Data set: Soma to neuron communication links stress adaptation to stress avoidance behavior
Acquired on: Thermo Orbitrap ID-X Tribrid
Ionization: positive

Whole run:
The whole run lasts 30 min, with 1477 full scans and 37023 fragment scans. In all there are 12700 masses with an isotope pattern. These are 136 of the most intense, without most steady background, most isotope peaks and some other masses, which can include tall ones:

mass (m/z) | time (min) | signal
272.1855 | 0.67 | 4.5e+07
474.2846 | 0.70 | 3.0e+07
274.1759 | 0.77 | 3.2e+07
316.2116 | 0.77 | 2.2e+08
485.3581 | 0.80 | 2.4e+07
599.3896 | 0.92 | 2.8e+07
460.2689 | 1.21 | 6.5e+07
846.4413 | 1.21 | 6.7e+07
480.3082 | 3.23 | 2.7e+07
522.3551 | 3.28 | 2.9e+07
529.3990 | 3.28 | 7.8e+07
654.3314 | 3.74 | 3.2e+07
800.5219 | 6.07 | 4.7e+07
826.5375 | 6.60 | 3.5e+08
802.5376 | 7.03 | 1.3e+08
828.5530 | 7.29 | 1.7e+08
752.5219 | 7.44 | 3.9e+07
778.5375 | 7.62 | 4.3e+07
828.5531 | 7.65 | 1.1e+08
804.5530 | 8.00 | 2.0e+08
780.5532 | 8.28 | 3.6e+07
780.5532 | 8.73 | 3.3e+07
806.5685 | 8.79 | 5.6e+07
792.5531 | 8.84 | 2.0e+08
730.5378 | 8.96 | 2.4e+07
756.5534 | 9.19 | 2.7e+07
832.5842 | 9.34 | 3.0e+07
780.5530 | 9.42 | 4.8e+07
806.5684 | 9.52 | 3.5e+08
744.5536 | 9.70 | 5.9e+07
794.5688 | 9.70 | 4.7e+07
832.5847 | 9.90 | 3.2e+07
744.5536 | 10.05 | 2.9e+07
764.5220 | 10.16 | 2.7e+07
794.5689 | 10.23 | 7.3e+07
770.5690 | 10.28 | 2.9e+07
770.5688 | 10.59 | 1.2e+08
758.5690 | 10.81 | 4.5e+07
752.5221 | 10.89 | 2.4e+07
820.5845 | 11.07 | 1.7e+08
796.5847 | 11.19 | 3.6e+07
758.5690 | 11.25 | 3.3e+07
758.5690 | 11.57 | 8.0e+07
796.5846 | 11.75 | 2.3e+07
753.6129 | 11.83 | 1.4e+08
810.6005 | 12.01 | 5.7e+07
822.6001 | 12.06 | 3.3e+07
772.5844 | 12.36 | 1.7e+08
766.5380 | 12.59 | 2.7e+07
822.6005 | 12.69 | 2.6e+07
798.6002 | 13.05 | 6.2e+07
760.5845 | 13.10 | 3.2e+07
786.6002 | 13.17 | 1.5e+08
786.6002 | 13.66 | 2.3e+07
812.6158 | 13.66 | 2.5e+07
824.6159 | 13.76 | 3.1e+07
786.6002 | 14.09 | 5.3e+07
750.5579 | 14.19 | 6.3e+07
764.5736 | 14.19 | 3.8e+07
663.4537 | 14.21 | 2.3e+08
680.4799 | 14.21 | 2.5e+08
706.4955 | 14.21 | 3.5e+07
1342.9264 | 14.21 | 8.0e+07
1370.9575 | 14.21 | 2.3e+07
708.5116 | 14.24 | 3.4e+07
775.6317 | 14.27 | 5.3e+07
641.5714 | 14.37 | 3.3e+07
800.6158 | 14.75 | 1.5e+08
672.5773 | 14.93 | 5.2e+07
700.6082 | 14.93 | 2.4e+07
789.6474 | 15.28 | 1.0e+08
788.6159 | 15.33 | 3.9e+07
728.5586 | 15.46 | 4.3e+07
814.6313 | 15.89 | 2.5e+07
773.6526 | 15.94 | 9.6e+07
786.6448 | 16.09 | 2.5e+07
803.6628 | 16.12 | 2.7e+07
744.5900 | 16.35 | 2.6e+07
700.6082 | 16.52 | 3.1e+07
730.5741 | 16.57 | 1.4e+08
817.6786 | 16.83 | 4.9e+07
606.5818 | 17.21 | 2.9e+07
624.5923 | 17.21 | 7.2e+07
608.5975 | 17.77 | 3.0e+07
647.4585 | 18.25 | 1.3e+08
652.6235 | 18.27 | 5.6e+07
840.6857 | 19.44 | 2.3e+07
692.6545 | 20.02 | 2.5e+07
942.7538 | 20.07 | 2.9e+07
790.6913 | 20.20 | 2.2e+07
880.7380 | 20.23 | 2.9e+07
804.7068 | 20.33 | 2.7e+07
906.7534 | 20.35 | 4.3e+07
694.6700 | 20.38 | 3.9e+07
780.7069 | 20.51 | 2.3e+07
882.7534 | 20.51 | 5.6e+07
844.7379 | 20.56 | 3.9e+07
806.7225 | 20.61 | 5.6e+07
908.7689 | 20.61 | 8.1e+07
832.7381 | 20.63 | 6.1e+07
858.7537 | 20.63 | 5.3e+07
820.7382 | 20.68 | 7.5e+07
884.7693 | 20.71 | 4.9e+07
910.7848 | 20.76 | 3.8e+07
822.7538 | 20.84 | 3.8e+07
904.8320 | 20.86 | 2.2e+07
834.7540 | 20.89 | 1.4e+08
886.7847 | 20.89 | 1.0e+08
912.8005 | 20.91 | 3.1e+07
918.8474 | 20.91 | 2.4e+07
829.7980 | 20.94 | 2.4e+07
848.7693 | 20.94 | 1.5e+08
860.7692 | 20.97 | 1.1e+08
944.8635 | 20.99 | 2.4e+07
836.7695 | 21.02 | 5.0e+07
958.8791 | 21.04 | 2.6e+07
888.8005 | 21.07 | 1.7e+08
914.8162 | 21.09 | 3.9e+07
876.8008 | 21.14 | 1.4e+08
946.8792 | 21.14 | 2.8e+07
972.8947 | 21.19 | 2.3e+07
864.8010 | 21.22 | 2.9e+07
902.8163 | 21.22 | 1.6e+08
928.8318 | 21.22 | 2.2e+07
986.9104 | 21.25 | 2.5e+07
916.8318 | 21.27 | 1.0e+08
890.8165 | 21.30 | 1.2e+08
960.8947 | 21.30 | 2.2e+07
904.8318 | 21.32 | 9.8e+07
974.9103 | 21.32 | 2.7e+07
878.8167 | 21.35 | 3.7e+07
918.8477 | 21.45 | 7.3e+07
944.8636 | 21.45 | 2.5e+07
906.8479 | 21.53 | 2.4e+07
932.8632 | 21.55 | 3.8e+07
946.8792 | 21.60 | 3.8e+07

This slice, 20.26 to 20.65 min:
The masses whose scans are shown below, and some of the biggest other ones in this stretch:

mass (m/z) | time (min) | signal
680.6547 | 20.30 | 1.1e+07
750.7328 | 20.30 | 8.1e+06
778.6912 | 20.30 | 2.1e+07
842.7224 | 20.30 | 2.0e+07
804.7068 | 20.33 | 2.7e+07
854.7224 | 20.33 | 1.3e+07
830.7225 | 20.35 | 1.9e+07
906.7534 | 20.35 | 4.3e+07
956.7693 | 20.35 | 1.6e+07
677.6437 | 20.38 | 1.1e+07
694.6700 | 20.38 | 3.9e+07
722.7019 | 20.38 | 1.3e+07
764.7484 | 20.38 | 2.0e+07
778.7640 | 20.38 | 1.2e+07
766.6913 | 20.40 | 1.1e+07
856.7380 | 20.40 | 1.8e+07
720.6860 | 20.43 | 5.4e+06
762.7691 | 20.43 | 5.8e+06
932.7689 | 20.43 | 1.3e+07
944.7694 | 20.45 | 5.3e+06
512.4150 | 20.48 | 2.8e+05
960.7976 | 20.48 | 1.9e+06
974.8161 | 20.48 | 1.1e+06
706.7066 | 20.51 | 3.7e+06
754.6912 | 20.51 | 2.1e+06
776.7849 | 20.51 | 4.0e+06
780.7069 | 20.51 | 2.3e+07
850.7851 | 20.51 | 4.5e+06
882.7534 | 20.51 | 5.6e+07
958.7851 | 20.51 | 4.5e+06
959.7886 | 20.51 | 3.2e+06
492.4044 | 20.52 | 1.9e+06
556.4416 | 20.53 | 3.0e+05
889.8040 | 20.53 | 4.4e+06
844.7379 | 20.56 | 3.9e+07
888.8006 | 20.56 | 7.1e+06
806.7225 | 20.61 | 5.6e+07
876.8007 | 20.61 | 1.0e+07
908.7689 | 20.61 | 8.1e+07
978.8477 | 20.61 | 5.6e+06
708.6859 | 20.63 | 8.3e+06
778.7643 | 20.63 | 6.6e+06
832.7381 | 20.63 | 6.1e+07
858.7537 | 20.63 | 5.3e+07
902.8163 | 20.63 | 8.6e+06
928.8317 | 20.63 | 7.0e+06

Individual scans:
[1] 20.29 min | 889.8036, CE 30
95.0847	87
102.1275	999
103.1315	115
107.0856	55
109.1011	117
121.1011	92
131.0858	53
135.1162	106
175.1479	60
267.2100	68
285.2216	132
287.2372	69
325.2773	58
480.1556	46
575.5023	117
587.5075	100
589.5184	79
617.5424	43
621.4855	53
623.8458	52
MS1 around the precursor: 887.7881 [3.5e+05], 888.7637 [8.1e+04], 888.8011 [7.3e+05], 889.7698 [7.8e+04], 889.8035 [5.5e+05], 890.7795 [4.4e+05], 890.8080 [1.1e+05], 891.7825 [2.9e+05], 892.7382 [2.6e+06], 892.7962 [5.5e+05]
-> Ion formula C56H106NO6+; adduct and structure open. The selected precursor is its M+1 isotope peak.

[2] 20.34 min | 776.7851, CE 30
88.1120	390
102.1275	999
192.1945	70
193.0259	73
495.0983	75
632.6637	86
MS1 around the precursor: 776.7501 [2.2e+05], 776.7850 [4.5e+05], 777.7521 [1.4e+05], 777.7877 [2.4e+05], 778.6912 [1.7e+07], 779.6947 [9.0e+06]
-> Tentative composition C51H102NO3+.
Fragment ions: 88.1120: C5H14N+ | 102.1275: C6H16N+

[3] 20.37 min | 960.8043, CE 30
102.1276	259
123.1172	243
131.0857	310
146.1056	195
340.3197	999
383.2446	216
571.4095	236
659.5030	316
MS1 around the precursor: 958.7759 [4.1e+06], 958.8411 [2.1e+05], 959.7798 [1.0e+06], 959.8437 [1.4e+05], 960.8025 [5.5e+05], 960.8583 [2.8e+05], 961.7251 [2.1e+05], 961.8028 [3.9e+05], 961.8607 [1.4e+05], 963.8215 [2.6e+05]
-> Tentative composition C62H106NO6+. Likely class: Glycerolipids. A better scan would help confirm this.
Fragment ions: 123.1172: C9H15+ | 131.0857: C10H11+ | 340.3197: C21H42NO2+ | 383.2446: C24H33NO3+• | 659.5030: C44H67O4+

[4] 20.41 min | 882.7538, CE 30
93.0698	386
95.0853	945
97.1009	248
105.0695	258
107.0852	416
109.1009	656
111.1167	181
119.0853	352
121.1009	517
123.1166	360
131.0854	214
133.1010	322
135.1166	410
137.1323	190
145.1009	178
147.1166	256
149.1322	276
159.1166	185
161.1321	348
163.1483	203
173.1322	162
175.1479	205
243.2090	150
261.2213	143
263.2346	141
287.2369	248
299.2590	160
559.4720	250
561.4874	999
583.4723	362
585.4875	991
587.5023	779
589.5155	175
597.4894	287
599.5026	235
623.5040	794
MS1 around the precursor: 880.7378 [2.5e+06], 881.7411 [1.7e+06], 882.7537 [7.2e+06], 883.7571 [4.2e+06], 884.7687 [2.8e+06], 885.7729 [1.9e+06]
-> Lipid: TG 53:6 (C56H96O6, [M+NH4]+). Only the total of carbons and double bonds is known.
Fragment ions: 93.0698: C7H9+ | 95.0853: C7H11+ | 97.1009: C7H13+ | 105.0695: C8H9+ | 107.0852: C8H11+ | 109.1009: C8H13+ | 111.1167: C8H15+ | 119.0853: C9H11+ | 121.1009: C9H13+ | 123.1166: C9H15+ | 131.0854: C10H11+ | 133.1010: C10H13+ | 135.1166: C10H15+ | 137.1323: C10H17+ | 145.1009: C11H13+ | 147.1166: C11H15+ | 149.1322: C11H17+ | 159.1166: C12H15+ | 161.1321: C12H17+ | 163.1483: C12H19+ | 173.1322: C13H17+ | 175.1479: C13H19+ | 261.2213: C18H29O+ | 287.2369: C20H31O+ | 559.4720: C36H63O4+ | 561.4874: C36H65O4+ | 583.4723: C38H63O4+ | 585.4875: C38H65O4+ | 587.5023: C38H67O4+ | 599.5026: C39H67O4+

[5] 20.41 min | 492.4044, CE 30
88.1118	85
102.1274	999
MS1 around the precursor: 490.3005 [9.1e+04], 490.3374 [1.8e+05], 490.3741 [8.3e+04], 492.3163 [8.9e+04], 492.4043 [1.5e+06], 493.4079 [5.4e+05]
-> Tentative composition C30H54NO4+.
Fragment ions: 88.1118: C5H14N+ | 102.1274: C6H16N+

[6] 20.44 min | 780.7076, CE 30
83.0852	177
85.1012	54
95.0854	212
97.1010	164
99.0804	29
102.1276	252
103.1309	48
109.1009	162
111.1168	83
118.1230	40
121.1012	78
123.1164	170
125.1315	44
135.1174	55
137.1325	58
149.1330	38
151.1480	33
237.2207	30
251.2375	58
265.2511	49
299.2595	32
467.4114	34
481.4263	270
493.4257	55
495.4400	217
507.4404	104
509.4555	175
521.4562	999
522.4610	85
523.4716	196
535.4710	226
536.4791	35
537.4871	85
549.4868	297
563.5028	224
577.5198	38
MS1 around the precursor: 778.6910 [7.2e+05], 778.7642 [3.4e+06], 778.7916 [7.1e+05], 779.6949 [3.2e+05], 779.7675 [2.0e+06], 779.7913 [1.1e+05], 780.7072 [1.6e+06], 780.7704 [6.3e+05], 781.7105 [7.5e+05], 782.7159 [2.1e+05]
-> Ion formula C48H94NO6+; adduct and structure open.
Fragment ions: 83.0852: C6H11+ | 85.1012: C6H13+ | 95.0854: C7H11+ | 97.1010: C7H13+ | 109.1009: C8H13+ | 111.1168: C8H15+ | 121.1012: C9H13+ | 123.1164: C9H15+ | 125.1315: C9H17+ | 135.1174: C10H15+ | 137.1325: C10H17+ | 265.2511: C18H33O+ | 495.4400: C31H59O4+ | 507.4404: C32H59O4+ | 509.4555: C32H61O4+ | 521.4562: C33H61O4+ | 523.4716: C33H63O4+ | 535.4710: C34H63O4+ | 537.4871: C34H65O4+ | 549.4868: C35H65O4+ | 563.5028: C36H67O4+

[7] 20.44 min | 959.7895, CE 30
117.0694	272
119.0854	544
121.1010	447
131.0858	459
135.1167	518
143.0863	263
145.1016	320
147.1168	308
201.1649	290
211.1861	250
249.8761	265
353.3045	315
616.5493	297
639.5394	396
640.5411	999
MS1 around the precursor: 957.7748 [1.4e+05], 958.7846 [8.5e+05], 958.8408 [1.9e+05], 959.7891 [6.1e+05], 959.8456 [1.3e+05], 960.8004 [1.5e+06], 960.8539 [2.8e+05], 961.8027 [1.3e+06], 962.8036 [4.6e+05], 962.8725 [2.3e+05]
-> Tentative composition C62H104NO6+. The selected precursor is its M+1 isotope peak.

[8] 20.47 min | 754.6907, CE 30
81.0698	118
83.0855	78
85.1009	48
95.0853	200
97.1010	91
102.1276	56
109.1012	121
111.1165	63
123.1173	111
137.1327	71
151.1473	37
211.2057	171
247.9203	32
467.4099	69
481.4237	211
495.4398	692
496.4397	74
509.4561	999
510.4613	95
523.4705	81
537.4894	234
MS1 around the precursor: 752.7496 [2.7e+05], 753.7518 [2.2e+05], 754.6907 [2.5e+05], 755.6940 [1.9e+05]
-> [M+NH4]+ of TG 43:0, C46H88O6 (rule-based lipid annotation).
Fragment ions: 81.0698: C6H9+ | 83.0855: C6H11+ | 85.1009: C6H13+ | 95.0853: C7H11+ | 97.1010: C7H13+ | 102.1276: C6H16N+ | 109.1012: C8H13+ | 111.1165: C8H15+ | 123.1173: C9H15+ | 137.1327: C10H17+ | 211.2057: C14H27O+ | 467.4099: C29H55O4+ | 481.4237: C30H57O4+ | 495.4398: C31H59O4+ | 509.4561: C32H61O4+ | 523.4705: C33H63O4+

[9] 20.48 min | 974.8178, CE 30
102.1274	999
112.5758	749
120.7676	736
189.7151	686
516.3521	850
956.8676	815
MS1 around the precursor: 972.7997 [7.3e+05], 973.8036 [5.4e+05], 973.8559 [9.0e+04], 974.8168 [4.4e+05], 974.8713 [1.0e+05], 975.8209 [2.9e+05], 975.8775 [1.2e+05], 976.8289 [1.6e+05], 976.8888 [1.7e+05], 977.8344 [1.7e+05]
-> Tentative composition C63H108NO6+. A better scan would help confirm this. Much of the strong signal is not assigned to this ion.

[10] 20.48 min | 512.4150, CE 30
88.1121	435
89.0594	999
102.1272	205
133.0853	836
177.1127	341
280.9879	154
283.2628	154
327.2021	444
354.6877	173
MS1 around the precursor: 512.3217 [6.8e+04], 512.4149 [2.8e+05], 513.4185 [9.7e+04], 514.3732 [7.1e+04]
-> Ion formula C26H58NO8+; adduct and structure open. Likely class: Organooxygen compounds.
Fragment ions: 89.0594: C4H9O2+ | 133.0853: C6H13O3+ | 177.1127: C8H17O4+

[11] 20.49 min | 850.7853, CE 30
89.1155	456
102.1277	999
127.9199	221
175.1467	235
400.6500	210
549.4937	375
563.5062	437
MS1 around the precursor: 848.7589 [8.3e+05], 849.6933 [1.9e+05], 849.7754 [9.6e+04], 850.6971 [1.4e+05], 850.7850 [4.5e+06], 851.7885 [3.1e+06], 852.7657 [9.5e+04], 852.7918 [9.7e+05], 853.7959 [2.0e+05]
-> Tentative composition C53H104NO6+.

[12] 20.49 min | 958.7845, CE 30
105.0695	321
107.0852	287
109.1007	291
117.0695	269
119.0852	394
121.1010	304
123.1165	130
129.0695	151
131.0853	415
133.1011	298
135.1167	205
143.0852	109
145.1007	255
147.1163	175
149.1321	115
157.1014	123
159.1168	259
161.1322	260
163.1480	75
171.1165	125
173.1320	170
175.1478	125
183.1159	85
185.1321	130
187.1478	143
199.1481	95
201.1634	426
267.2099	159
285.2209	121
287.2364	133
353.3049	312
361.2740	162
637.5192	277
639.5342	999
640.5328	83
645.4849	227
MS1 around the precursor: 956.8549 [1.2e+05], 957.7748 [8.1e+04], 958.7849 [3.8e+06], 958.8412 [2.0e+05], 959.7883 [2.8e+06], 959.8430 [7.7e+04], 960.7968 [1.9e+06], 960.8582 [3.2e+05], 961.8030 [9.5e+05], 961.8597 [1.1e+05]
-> Lipid: TG 59:10 (C62H100O6, [M+NH4]+).
Fragment ions: 105.0695: C8H9+ | 107.0852: C8H11+ | 109.1007: C8H13+ | 117.0695: C9H9+ | 119.0852: C9H11+ | 121.1010: C9H13+ | 123.1165: C9H15+ | 129.0695: C10H9+ | 131.0853: C10H11+ | 133.1011: C10H13+ | 135.1167: C10H15+ | 143.0852: C11H11+ | 145.1007: C11H13+ | 147.1163: C11H15+ | 149.1321: C11H17+ | 157.1014: C12H13+ | 159.1168: C12H15+ | 161.1322: C12H17+ | 163.1480: C12H19+ | 171.1165: C13H15+ | 173.1320: C13H17+ | 175.1478: C13H19+ | 183.1159: C14H15+ | 185.1321: C14H17+ | 187.1478: C14H19+ | 199.1481: C15H19+ | 201.1634: C15H21+ | 267.2099: C20H27+ | 285.2209: C20H29O+ | 287.2364: C20H31O+ | 353.3049: C22H41O3+ | 361.2740: C23H37O3+ | 637.5192: C42H69O4+ | 639.5342: C42H71O4+ | 645.4849: C43H65O4+

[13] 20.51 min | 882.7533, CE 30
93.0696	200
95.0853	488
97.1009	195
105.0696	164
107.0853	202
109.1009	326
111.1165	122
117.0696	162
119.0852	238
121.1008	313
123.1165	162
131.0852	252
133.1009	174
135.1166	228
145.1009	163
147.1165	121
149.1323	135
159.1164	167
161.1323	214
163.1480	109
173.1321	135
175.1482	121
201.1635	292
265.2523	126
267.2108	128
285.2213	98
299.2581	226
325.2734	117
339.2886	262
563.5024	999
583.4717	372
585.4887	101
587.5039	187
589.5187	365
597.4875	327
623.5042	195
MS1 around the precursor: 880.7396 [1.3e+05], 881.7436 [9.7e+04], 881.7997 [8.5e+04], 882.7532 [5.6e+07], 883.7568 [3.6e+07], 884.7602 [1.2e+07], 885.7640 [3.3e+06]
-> [M+NH4]+ of TG 53:6, C56H96O6 (rule-based lipid annotation).
Fragment ions: 93.0696: C7H9+ | 95.0853: C7H11+ | 97.1009: C7H13+ | 105.0696: C8H9+ | 107.0853: C8H11+ | 109.1009: C8H13+ | 111.1165: C8H15+ | 117.0696: C9H9+ | 119.0852: C9H11+ | 121.1008: C9H13+ | 123.1165: C9H15+ | 131.0852: C10H11+ | 133.1009: C10H13+ | 135.1166: C10H15+ | 145.1009: C11H13+ | 147.1165: C11H15+ | 149.1323: C11H17+ | 159.1164: C12H15+ | 161.1323: C12H17+ | 163.1480: C12H19+ | 173.1321: C13H17+ | 175.1482: C13H19+ | 201.1635: C15H21+ | 265.2523: C18H33O+ | 267.2108: C20H27+ | 285.2213: C20H29O+ | 299.2581: C18H35O3+ | 325.2734: C20H37O3+ | 339.2886: C21H39O3+ | 563.5024: C36H67O4+ | 583.4717: C38H63O4+ | 587.5039: C38H67O4+ | 589.5187: C38H69O4+ | 597.4875: C39H65O4+

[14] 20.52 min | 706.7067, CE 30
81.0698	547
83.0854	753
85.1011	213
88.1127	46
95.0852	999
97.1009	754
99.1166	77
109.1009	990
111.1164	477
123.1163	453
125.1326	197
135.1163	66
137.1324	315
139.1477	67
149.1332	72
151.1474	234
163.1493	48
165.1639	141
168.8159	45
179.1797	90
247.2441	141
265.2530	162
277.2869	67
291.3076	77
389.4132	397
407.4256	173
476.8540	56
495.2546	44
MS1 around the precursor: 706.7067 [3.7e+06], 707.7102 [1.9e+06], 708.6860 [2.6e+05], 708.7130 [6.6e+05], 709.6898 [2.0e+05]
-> Ion formula C46H92NO3+; adduct and structure open.
Fragment ions: 81.0698: C6H9+ | 83.0854: C6H11+ | 85.1011: C6H13+ | 95.0852: C7H11+ | 97.1009: C7H13+ | 99.1166: C7H15+ | 109.1009: C8H13+ | 111.1164: C8H15+ | 123.1163: C9H15+ | 125.1326: C9H17+ | 135.1163: C10H15+ | 137.1324: C10H17+ | 139.1477: C10H19+ | 149.1332: C11H17+ | 151.1474: C11H19+ | 165.1639: C12H21+ | 179.1797: C13H23+ | 265.2530: C18H33O+ | 389.4132: C28H53+

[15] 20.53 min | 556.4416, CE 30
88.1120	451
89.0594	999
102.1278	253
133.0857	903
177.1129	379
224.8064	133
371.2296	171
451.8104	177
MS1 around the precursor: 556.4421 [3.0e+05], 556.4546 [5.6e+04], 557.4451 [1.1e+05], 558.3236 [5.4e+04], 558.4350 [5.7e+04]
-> Ion formula C28H62NO9+; adduct and structure open. Likely class: Organooxygen compounds.
Fragment ions: 89.0594: C4H9O2+ | 133.0857: C6H13O3+

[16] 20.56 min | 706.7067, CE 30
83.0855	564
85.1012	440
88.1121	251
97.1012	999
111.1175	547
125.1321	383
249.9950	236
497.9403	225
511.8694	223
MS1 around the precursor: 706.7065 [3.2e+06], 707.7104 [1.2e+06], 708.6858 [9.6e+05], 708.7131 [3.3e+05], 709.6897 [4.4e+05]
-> Ion formula C46H92NO3+; adduct and structure open.
Fragment ions: 83.0855: C6H11+ | 85.1012: C6H13+ | 97.1012: C7H13+ | 111.1175: C8H15+ | 125.1321: C9H17+

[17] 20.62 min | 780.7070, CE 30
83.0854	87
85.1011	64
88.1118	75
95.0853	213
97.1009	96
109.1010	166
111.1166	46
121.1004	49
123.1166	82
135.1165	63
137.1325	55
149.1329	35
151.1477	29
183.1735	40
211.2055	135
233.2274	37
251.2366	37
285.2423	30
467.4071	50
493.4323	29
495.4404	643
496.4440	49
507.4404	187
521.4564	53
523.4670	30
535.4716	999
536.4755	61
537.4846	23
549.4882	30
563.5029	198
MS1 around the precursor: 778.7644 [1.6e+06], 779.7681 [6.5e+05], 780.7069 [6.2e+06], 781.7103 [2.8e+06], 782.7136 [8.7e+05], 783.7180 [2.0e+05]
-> [M+NH4]+ of TG 45:1, C48H90O6 (rule-based lipid annotation).
Fragment ions: 83.0854: C6H11+ | 85.1011: C6H13+ | 88.1118: C5H14N+ | 95.0853: C7H11+ | 97.1009: C7H13+ | 109.1010: C8H13+ | 111.1166: C8H15+ | 121.1004: C9H13+ | 123.1166: C9H15+ | 135.1165: C10H15+ | 137.1325: C10H17+ | 183.1735: C12H23O+ | 211.2055: C14H27O+ | 495.4404: C31H59O4+ | 507.4404: C32H59O4+ | 521.4564: C33H61O4+ | 535.4716: C34H63O4+ | 563.5029: C36H67O4+

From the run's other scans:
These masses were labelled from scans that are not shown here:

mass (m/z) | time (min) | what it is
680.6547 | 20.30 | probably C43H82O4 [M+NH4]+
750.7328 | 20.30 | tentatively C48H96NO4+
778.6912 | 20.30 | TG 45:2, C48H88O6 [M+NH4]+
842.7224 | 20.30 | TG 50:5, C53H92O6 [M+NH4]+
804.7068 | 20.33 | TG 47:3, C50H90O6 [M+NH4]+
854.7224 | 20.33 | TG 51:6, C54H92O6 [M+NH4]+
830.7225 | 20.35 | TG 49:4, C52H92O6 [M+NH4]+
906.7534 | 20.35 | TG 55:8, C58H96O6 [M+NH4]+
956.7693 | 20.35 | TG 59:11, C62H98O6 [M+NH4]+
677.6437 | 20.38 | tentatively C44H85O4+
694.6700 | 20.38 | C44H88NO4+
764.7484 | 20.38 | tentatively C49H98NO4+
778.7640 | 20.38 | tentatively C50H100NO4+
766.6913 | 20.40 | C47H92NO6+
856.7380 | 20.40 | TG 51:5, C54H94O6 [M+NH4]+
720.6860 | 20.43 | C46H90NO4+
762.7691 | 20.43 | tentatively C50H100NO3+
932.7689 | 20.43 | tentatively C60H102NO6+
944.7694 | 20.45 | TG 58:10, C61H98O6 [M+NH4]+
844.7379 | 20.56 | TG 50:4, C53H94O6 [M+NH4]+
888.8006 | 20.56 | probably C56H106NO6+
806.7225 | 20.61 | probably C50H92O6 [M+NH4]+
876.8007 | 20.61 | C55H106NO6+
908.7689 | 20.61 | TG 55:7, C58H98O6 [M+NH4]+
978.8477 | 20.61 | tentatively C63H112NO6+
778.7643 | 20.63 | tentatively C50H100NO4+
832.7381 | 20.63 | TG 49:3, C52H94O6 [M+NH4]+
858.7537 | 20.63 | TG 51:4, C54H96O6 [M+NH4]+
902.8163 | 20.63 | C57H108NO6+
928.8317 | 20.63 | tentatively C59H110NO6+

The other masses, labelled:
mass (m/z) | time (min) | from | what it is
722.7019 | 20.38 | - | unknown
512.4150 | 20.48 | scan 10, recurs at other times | C26H58NO8+ (perhaps background, or a peak's tail)
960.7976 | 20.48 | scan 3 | tentatively C62H106NO6+
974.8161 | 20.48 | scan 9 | tentatively C63H108NO6+ (the spectrum may be mixed)
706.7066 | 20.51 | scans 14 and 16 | C46H92NO3+
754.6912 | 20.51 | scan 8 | TG 43:0, C46H88O6 [M+NH4]+
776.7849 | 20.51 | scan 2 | tentatively C51H102NO3+
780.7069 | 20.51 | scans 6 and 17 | TG 45:1, C48H90O6 [M+NH4]+
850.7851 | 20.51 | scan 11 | tentatively C53H104NO6+
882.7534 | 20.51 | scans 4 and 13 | TG 53:6, C56H96O6 [M+NH4]+
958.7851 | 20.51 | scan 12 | TG 59:10, C62H100O6 [M+NH4]+
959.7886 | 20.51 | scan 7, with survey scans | probably an isotope peak of 958.7851
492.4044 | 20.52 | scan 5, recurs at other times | tentatively C30H54NO4+ (perhaps background, or a peak's tail)
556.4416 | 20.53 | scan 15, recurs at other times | C28H62NO9+ (perhaps background, or a peak's tail)
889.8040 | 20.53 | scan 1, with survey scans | probably an isotope peak of 888.8006
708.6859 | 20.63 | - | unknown